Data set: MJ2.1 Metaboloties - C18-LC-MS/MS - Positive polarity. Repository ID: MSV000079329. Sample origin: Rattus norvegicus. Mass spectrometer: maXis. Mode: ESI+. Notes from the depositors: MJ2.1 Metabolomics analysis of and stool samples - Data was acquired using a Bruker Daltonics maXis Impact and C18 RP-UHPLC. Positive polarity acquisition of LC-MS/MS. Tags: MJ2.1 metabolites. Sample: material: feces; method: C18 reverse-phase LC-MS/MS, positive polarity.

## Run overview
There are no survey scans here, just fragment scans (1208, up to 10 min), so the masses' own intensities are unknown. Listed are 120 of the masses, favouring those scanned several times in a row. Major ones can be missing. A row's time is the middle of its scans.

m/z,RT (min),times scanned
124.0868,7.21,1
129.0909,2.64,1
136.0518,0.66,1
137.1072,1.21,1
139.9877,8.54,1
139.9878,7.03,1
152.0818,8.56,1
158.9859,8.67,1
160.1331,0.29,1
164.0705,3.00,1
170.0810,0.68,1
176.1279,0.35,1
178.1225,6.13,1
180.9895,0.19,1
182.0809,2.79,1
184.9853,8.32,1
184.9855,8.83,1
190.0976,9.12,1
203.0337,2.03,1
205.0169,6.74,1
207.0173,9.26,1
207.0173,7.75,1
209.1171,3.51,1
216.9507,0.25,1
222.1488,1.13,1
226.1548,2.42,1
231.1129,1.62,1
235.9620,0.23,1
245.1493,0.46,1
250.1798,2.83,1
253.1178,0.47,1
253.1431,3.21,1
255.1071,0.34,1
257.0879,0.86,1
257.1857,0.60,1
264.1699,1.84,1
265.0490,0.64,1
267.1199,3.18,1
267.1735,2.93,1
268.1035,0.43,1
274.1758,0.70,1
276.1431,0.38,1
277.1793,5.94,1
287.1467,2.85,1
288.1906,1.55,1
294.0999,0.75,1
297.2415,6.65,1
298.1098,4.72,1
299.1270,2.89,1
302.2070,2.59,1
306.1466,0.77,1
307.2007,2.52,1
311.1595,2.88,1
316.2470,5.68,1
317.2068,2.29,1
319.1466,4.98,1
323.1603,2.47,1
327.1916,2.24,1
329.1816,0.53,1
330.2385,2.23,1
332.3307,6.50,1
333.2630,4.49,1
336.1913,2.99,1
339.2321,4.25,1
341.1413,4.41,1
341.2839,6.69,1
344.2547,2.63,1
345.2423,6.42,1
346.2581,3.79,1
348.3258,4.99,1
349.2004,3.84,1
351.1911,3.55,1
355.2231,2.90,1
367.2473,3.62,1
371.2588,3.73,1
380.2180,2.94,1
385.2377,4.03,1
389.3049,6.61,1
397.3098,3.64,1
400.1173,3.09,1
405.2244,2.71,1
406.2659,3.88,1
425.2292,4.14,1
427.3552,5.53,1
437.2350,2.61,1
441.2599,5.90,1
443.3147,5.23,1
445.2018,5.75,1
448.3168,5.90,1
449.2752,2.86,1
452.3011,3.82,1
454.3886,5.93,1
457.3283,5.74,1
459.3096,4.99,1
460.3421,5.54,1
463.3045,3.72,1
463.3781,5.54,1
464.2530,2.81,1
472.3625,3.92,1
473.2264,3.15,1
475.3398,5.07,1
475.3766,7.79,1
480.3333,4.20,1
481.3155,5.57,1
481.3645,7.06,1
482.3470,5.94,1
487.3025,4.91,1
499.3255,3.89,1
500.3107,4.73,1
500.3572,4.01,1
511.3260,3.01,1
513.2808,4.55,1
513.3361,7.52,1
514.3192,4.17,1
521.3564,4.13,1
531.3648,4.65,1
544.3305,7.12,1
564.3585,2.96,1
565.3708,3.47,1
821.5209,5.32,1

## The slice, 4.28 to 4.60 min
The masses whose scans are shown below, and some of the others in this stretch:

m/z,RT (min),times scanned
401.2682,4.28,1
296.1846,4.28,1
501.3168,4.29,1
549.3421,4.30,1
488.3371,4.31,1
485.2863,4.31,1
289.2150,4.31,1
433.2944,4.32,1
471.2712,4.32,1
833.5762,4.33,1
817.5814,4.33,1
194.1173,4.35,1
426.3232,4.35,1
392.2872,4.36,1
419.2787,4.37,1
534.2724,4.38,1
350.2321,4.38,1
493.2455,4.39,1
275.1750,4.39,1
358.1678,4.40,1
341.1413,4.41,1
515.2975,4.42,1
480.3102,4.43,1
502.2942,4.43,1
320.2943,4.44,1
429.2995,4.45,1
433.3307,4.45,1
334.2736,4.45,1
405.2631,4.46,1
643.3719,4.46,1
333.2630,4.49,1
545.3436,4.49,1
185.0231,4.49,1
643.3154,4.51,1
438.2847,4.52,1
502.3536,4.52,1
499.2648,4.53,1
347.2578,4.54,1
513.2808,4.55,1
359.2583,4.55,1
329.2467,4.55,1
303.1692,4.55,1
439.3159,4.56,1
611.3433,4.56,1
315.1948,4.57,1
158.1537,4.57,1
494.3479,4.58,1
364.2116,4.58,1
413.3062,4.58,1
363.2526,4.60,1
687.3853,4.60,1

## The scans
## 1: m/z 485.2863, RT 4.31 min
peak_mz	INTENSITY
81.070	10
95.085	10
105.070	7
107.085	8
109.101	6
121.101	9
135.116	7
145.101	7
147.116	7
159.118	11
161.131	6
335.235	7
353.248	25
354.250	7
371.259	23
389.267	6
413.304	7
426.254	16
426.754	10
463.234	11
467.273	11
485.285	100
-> Ion C27H42NaO6+, likely [M+Na]+ of C27H42O6; structure open.
Fragment ions: 81.070 C6H9+; 95.085 C7H11+; 105.070 C8H9+; 107.085 C8H11+; 109.101 C8H13+; 121.101 C9H13+; 135.116 C10H15+; 145.101 C11H13+; 147.116 C11H15+; 159.118 C12H15+; 161.131 C12H17+; 353.248 C24H33O2+; 371.259 C24H35O3+; 485.285 precursor

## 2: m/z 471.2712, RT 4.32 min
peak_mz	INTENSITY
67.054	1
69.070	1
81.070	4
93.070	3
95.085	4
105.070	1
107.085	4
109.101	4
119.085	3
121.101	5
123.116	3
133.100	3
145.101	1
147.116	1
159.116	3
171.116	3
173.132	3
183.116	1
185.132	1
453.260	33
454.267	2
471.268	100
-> Precursor loses H2O to 453.260. Tentative formulas, best first: C26H40NaO6+ 0.71; C23H39N2O8+ 0.12. The first would be C26H40O6 as [M+Na]+. Assuming C26H40NaO6+: assigned product ions: 453.260 C26H38NaO5+, 185.132 C14H17+, 173.132 C13H17+, 171.116 C13H15+, 159.116 C12H15+, 147.116 C11H15+, 145.101 C11H13+, 133.100 C10H13+, 123.116 C9H15+, 121.101 C9H13+, 119.085 C9H11+, 109.101 C8H13+, 107.085 C8H11+, 95.085 C7H11+, 93.070 C7H9+, 81.070 C6H9+, 69.070 C5H9+, 67.054 C5H7+.

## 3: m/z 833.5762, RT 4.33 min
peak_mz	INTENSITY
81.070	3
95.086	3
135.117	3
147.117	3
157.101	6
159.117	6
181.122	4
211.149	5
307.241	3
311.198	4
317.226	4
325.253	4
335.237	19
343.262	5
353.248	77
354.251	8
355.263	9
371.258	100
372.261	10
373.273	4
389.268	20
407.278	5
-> Small ions: 159.117 C12H15+, 157.101 C12H13+.

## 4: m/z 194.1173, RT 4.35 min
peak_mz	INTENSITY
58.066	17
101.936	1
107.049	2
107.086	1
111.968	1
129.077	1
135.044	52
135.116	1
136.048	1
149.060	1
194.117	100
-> [M]+ of C11H16NO2; best candidate, uncertain: (4-carboxyphenyl)methyl-trimethylazanium, C[N+](C)(C)Cc1ccc(C(=O)O)cc1.
Fragment ions: 58.066 C3H8N+; 107.049 C7H7O+ loss of C4H9NO; 135.044 C8H7O2+ loss of C3H9N; 194.117 precursor
Structure candidates for C11H16NO2 [M]+, most likely first: (4-carboxyphenyl)methyl-trimethylazanium, C[N+](C)(C)Cc1ccc(C(=O)O)cc1: 0.58; (3-carboxyphenyl)methyl-trimethylazanium, C[N+](C)(C)Cc1cccc(C(=O)O)c1: 0.06; none of these: 0.36

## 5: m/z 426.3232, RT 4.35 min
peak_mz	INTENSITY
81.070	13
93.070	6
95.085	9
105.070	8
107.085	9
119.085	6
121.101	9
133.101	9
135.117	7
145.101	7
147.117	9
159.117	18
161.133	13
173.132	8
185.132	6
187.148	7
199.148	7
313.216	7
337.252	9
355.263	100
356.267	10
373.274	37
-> Likely Muricholic acid, CC(CCC(=O)O)C1CCC2C3C(O)C(O)C4CC(O)CCC4(C)C3CCC12C (C24H40O5, [M+NH4]+).
Fragment ions: 81.070 C6H9+; 93.070 C7H9+; 95.085 C7H11+; 105.070 C8H9+; 107.085 C8H11+; 119.085 C9H11+; 121.101 C9H13+; 133.101 C10H13+; 135.117 C10H15+; 145.101 C11H13+; 147.117 C11H15+; 159.117 C12H15+; 161.133 C12H17+; 173.132 C13H17+; 185.132 C14H17+; 187.148 C14H19+; 199.148 C15H19+; 313.216 C21H29O2+; 337.252 C24H33O+; 355.263 C24H35O2+; 373.274 C24H37O3+ loss of 2 H2O + NH3
Structure candidates for C24H40O5 [M+NH4]+, most likely first: Muricholic acid, CC(CCC(=O)O)C1CCC2C3C(O)C(O)C4CC(O)CCC4(C)C3CCC12C: 0.73; CC(CCC(=O)O)C1CCC2C3C(O)CC4CC(O)CCC4(C)C3C(O)CC12C: 0.05; none of these: 0.22

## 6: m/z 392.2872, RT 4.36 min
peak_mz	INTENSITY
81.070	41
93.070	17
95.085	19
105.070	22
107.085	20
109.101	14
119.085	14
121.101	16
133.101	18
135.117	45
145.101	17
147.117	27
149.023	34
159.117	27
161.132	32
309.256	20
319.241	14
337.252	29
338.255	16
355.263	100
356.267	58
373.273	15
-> Ion C24H39O4+, likely [M+H]+ of C24H38O4; structure open. Likely class: Steroids and steroid derivatives. What was isolated is the M+1 isotope of that ion.

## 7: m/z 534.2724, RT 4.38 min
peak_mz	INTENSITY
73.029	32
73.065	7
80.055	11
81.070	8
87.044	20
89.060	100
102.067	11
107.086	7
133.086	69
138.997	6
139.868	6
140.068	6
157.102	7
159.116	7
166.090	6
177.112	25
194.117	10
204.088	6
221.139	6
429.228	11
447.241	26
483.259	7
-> Tentative composition C25H44NO9S+.
Fragment ions: 73.029 C3H5O2+; 73.065 C4H9O+; 81.070 C6H9+; 87.044 C4H7O2+; 89.060 C4H9O2+; 107.086 C8H11+; 133.086 C6H13O3+; 157.102 C12H13+; 159.116 C12H15+; 166.090 C6H16NO2S+; 177.112 C8H17O4+; 194.117 C11H16NO2+; 221.139 C10H21O5+; 429.228 C25H33O6+; 447.241 C22H39O7S+ loss of C3H5NO2; 483.259 C25H39O9+

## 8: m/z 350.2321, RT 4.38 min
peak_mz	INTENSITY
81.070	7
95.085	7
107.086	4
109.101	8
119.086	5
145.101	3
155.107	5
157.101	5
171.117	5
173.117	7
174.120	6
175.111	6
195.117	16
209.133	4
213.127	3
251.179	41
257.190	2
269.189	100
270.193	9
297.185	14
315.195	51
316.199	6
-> Tentatively CC(C)(O)c1ccc2c(c1)C(O)CC1C(C)(C(=O)O)CCCC21C or a related isomer (C20H28O4, [M+NH4]+).
Fragment ions: 81.070 C6H9+; 95.085 C7H11+; 107.086 C8H11+; 109.101 C8H13+; 119.086 C9H11+; 155.107 C9H15O2+; 157.101 C12H13+; 171.117 C13H15+; 173.117 C9H17O3+; 175.111 C12H15O+; 251.179 C19H23+; 269.189 C19H25O+; 297.185 C20H25O2+ loss of 2 H2O + NH3; 315.195 C20H27O3+ loss of H2O + NH3
Structure candidates for C20H28O4 [M+NH4]+, most likely first: CC(C)(O)c1ccc2c(c1)C(O)CC1C(C)(C(=O)O)CCCC21C: 0.27; CC(CO)c1ccc2c(c1)C(O)CC1C(C)(C(=O)O)CCCC21C: 0.12; 1beta,7beta-Dihydroxydehydroabietic acid, CC(C)c1ccc2c(c1)C(O)CC1C(C)(C(=O)O)CCC(O)C21C: 0.05; CC(C)(O)c1ccc2c(c1)CCC1C(C)(C(=O)O)CCC(O)C21C: 0.03; CC(O)(CO)c1ccc2c(c1)CCC1C(C)(C(=O)O)CCCC21C: 0.03; none of these: 0.50

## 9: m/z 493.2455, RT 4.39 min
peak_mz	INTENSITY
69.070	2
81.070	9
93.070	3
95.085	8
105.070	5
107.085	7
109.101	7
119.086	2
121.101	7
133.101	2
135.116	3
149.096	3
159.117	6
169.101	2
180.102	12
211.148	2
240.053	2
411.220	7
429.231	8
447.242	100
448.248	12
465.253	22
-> Precursor loses CH2O2 to 447.242. Small ions: 159.117 C12H15+, 121.101 C9H13+, 109.101 C8H13+, 107.085 C8H11+, 105.070 C8H9+, 95.085 C7H11+, 81.070 C6H9+. Tentative formulas, best first: C30H34N2NaO3+ 0.09.

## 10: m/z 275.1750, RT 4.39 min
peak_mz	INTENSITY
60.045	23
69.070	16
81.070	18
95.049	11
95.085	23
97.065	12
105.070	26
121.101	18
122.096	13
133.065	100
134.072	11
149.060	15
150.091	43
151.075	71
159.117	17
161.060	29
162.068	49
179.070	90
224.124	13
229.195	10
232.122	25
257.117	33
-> Ion formula C16H23N2O2+; adduct and structure open. This scan alone may not settle the call.
Fragment ions: 60.045 C2H6NO+; 69.070 C5H9+; 81.070 C6H9+; 95.049 C6H7O+; 95.085 C7H11+; 97.065 C6H9O+; 105.070 C8H9+; 121.101 C9H13+; 122.096 C8H12N+; 133.065 C9H9O+; 134.072 C9H10O+•; 149.060 C9H9O2+; 150.091 C9H12NO+; 151.075 C9H11O2+; 159.117 C12H15+; 161.060 C10H9O2+; 162.068 C10H10O2+•

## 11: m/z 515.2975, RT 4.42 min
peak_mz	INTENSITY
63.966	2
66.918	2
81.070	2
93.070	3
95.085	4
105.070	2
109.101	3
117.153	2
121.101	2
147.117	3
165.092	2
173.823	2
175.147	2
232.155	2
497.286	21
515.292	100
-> Precursor loses H2O to 497.286. Small ions: 147.117 C11H15+, 121.101 C9H13+, 109.101 C8H13+, 105.070 C8H9+, 95.085 C7H11+, 93.070 C7H9+, 81.070 C6H9+. Tentative formulas, best first: C25H43N2O9+ 0.13.

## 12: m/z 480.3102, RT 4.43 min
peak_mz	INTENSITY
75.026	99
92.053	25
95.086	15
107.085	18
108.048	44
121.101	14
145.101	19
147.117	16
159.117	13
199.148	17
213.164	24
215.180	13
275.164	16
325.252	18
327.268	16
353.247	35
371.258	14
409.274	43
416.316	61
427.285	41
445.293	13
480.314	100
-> Small ions: 159.117 C12H15+, 147.117 C11H15+, 145.101 C11H13+, 121.101 C9H13+, 107.085 C8H11+, 95.086 C7H11+.

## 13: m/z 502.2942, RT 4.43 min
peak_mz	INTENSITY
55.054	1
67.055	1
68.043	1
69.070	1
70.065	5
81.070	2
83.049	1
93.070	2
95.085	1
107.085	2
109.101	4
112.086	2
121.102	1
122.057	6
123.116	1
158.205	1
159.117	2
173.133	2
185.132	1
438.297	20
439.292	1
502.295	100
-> Small ions: 173.133 C13H17+, 159.117 C12H15+, 123.116 C9H15+, 121.102 C9H13+, 112.086 C5H10N3+, 109.101 C8H13+, 107.085 C8H11+, 95.085 C7H11+, 93.070 C7H9+, 81.070 C6H9+, 70.065 C4H8N+, 69.070 C5H9+. Tentative formulas, best first: C24H44N3O6S+ 0.30.

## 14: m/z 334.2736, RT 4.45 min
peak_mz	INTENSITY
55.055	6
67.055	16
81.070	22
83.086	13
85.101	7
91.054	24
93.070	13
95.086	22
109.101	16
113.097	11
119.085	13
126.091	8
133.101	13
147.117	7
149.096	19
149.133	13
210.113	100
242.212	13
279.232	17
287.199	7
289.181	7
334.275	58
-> Ion C21H36NO2+, likely [M]+ of C21H36NO2; structure open.
Fragment ions: 55.055 C4H7+; 67.055 C5H7+; 81.070 C6H9+; 83.086 C6H11+; 85.101 C6H13+; 91.054 C7H7+; 93.070 C7H9+; 95.086 C7H11+; 109.101 C8H13+; 113.097 C7H13O+; 119.085 C9H11+; 126.091 C7H12NO+; 133.101 C10H13+; 147.117 C11H15+; 149.096 C10H13O+; 149.133 C11H17+; 242.212 C14H28NO2+ loss of C7H8; 279.232 C18H31O2+ loss of C3H5N; 334.275 precursor
Structure candidates, most likely first: C[N+](C)(CCCCCCCCCCCC(=O)O)Cc1ccccc1 as [M]+ (in silico): 0.19; pregnenolone, CC(=O)C1CCC2C3CC=C4CC(O)CCC4(C)C3CCC12C as [M+NH4]+: 0.04; none of these: 0.77

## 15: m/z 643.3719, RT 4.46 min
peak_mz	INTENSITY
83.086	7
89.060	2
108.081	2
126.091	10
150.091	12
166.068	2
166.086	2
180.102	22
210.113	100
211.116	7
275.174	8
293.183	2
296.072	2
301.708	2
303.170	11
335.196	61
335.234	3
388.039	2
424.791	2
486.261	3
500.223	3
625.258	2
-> Small ions: 150.091 C9H12NO+, 126.091 C7H12NO+, 83.086 C6H11+.

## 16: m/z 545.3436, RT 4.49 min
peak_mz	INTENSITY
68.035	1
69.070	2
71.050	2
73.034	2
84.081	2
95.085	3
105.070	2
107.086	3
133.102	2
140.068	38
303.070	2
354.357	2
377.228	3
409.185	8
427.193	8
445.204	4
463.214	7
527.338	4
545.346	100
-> Tentative composition C30H50NaO7+.

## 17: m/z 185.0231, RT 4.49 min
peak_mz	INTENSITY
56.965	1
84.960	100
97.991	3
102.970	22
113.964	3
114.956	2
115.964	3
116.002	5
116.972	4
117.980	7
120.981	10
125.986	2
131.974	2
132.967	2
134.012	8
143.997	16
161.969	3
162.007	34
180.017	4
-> Likely calcium adduct ion: CaC5H9N2O3+.

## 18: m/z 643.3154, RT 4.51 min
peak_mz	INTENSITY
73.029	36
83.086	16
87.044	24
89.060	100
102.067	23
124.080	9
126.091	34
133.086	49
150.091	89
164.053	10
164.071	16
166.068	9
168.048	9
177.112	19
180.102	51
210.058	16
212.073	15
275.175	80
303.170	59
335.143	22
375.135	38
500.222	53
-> Tentative composition C33H47N4O7S+.
Fragment ions: 73.029 C3H5O2+; 83.086 C6H11+; 87.044 C4H7O2+; 126.091 C7H12NO+; 150.091 C9H12NO+; 164.053 C9H10NS+; 164.071 C9H10NO2+; 166.068 C9H12NS+; 168.048 C8H10NOS+; 180.102 C10H14NO2+; 210.058 C10H12NO2S+; 212.073 C10H14NO2S+; 275.175 C16H23N2O2+; 303.170 C17H23N2O3+; 375.135 C16H25NO7S+•; 500.222 C26H34N3O5S+

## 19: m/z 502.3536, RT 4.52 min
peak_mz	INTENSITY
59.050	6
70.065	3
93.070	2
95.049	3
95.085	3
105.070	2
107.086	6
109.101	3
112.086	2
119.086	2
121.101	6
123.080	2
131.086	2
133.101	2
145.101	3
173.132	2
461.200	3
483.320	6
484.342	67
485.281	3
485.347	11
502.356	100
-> Precursor loses H2O to 484.342. Tentative formulas, best first: C30H48NO5+ 0.75. Assuming C30H48NO5+: fragments: 484.342 C30H46NO4+, 145.101 C11H13+, 121.101 C9H13+, 109.101 C8H13+, 107.086 C8H11+, 95.085 C7H11+, 95.049 C6H7O+, 70.065 C4H8N+, 59.050 C3H7O+.

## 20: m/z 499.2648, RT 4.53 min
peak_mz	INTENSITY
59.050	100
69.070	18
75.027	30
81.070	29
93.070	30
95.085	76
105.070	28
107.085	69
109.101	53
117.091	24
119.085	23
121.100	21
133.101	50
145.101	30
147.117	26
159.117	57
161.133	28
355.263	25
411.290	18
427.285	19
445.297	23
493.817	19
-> Small ions: 161.133 C12H17+, 159.117 C12H15+, 147.117 C11H15+, 145.101 C11H13+, 133.101 C10H13+, 121.100 C9H13+, 119.085 C9H11+, 117.091 C6H13O2+, 109.101 C8H13+, 107.085 C8H11+, 105.070 C8H9+, 95.085 C7H11+, 93.070 C7H9+, 81.070 C6H9+, 69.070 C5H9+, 59.050 C3H7O+.

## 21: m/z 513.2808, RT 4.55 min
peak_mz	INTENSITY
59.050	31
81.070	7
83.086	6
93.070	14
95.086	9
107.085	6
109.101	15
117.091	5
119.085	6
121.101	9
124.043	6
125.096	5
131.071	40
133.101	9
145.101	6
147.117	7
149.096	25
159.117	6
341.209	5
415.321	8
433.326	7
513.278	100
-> Small ions: 159.117 C12H15+, 149.096 C10H13O+, 147.117 C11H15+, 145.101 C11H13+, 133.101 C10H13+, 131.071 C6H11O3+, 125.096 C8H13O+, 121.101 C9H13+, 119.085 C9H11+, 117.091 C6H13O2+, 109.101 C8H13+, 107.085 C8H11+, 95.086 C7H11+, 93.070 C7H9+, 83.086 C6H11+, 81.070 C6H9+, 59.050 C3H7O+. Tentative formulas, best first: C25H41N2O9+ 0.20; C26H45N2O4S2+ 0.10.

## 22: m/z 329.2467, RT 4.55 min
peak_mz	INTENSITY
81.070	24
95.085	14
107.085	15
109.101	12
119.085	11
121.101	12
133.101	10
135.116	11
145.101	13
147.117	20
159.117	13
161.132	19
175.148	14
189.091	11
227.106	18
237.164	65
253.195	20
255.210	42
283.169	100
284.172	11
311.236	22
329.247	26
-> Ion formula C22H33O2+; adduct and structure open. Another ion of the same compound would help confirm this.
Fragment ions: 81.070 C6H9+; 95.085 C7H11+; 107.085 C8H11+; 109.101 C8H13+; 119.085 C9H11+; 121.101 C9H13+; 133.101 C10H13+; 135.116 C10H15+; 145.101 C11H13+; 147.117 C11H15+; 159.117 C12H15+; 161.132 C12H17+; 175.148 C13H19+; 189.091 C12H13O2+; 253.195 C19H25+ loss of C3H8O2; 255.210 C19H27+ loss of C3H6O2; 311.236 C22H31O+ loss of H2O; 329.247 precursor

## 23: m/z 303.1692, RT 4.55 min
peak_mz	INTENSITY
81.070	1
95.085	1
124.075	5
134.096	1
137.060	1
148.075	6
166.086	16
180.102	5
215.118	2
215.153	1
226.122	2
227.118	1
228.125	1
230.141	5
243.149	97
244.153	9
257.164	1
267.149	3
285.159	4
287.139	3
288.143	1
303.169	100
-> Tentatively CCC1=C(C)C(=O)NC1=Cc1[nH]c(C)c(CCC(=O)O)c1C or a related isomer (C17H22N2O3, [M+H]+). Likely class: Tetrapyrroles and derivatives.
Fragment ions: 124.075 C7H10NO+; 148.075 C9H10NO+; 166.086 C9H12NO2+; 180.102 C10H14NO2+; 243.149 C15H19N2O+ loss of C2H4O2; 285.159 C17H21N2O2+ loss of H2O; 303.169 precursor
Structure candidates for C17H22N2O3 [M+H]+, most likely first: CCC1=C(C)C(=O)NC1=Cc1[nH]c(C)c(CCC(=O)O)c1C: 0.29; CCC1=C(CC)C(=Cc2[nH]cc(CCC(=O)O)c2C)NC1=O: 0.05; CCC1=C(C)C(=O)NC1=Cc1cc(C)c(CCCC(=O)O)[nH]1: 0.04; none of these: 0.62

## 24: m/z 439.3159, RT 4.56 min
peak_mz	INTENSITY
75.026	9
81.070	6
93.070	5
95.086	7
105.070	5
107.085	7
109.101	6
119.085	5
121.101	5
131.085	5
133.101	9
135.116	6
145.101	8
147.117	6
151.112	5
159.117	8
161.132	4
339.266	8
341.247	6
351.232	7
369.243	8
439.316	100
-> Tentative composition C24H43N2O5+. Another ion of the same compound would help confirm this.
Fragment ions: 81.070 C6H9+; 93.070 C7H9+; 95.086 C7H11+; 105.070 C8H9+; 107.085 C8H11+; 109.101 C8H13+; 119.085 C9H11+; 121.101 C9H13+; 131.085 C10H11+; 133.101 C10H13+; 135.116 C10H15+; 145.101 C11H13+; 147.117 C11H15+; 151.112 C10H15O+; 159.117 C12H15+; 161.132 C12H17+; 341.247 C23H33O2+; 439.316 precursor

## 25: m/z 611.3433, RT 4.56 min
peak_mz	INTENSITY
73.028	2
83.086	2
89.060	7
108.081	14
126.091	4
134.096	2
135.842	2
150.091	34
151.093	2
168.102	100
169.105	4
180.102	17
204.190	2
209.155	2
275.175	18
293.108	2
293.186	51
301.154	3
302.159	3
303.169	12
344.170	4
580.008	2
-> Ion C33H47N4O7+, likely [M+H]+ of C33H46N4O7; structure open.
Fragment ions: 108.081 C7H10N+; 150.091 C9H12NO+; 168.102 C9H14NO2+; 180.102 C10H14NO2+; 275.175 C16H23N2O2+; 293.186 C16H25N2O3+; 303.169 C17H23N2O3+; 344.170 C16H26NO7+

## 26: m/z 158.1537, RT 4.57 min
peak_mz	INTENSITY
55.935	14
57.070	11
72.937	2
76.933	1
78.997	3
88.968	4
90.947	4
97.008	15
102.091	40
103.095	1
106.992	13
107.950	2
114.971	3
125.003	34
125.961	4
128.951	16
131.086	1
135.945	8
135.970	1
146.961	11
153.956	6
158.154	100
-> Ion C9H20NO+, likely [M+H]+ of C9H19NO; structure open.

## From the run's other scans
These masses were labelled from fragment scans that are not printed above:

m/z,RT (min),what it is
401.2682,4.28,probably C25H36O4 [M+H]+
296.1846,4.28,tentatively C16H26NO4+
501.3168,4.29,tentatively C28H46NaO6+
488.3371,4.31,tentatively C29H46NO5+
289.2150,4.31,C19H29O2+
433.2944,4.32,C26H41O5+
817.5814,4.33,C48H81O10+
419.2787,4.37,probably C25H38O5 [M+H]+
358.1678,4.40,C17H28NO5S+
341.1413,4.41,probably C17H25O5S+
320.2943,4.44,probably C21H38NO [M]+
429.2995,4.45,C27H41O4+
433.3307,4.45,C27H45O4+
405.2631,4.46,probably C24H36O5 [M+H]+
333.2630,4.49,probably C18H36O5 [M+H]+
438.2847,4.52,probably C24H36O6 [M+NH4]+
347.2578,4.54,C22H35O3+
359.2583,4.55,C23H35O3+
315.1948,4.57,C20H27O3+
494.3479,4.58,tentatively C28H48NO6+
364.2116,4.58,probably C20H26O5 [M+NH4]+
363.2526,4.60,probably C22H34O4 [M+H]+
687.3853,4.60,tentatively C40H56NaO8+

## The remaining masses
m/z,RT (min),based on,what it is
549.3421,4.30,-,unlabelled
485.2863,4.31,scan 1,probably C27H42O6 [M+Na]+
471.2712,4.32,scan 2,unlabelled
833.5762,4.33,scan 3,unlabelled
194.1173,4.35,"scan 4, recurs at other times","tentatively (4-carboxyphenyl)methyl-trimethylazanium, C11H16NO2 [M]+, usually a lab contaminant (perhaps background, or a peak's tail)"
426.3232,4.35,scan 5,"likely Muricholic acid, C24H40O5 [M+NH4]+"
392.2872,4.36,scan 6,perhaps an isotope peak of C24H39O4+
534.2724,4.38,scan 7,tentatively C25H44NO9S+
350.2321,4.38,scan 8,"tentatively CC(C)(O)c1ccc2c(c1)C(O)CC1C(C)(C(=O)O)CCCC21C or an isomer, C20H28O4 [M+NH4]+"
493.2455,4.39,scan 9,unlabelled
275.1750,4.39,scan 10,probably C16H23N2O2+
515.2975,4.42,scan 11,unlabelled
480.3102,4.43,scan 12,unlabelled
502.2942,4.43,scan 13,unlabelled
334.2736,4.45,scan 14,probably C21H36NO2 [M]+
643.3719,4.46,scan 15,unlabelled
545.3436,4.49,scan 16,tentatively C30H50NaO7+
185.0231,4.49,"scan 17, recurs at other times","probably a calcium adduct ion (perhaps background, or a peak's tail)"
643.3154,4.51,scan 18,tentatively C33H47N4O7S+
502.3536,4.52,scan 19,unlabelled
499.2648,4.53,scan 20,unlabelled
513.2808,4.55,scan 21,unlabelled
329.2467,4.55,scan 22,probably C22H33O2+
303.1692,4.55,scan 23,"tentatively CCC1=C(C)C(=O)NC1=Cc1[nH]c(C)c(CCC(=O)O)c1C or an isomer, C17H22N2O3 [M+H]+"
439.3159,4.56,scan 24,tentatively C24H43N2O5+
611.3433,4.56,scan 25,probably C33H46N4O7 [M+H]+
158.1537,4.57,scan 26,probably C9H19NO [M+H]+
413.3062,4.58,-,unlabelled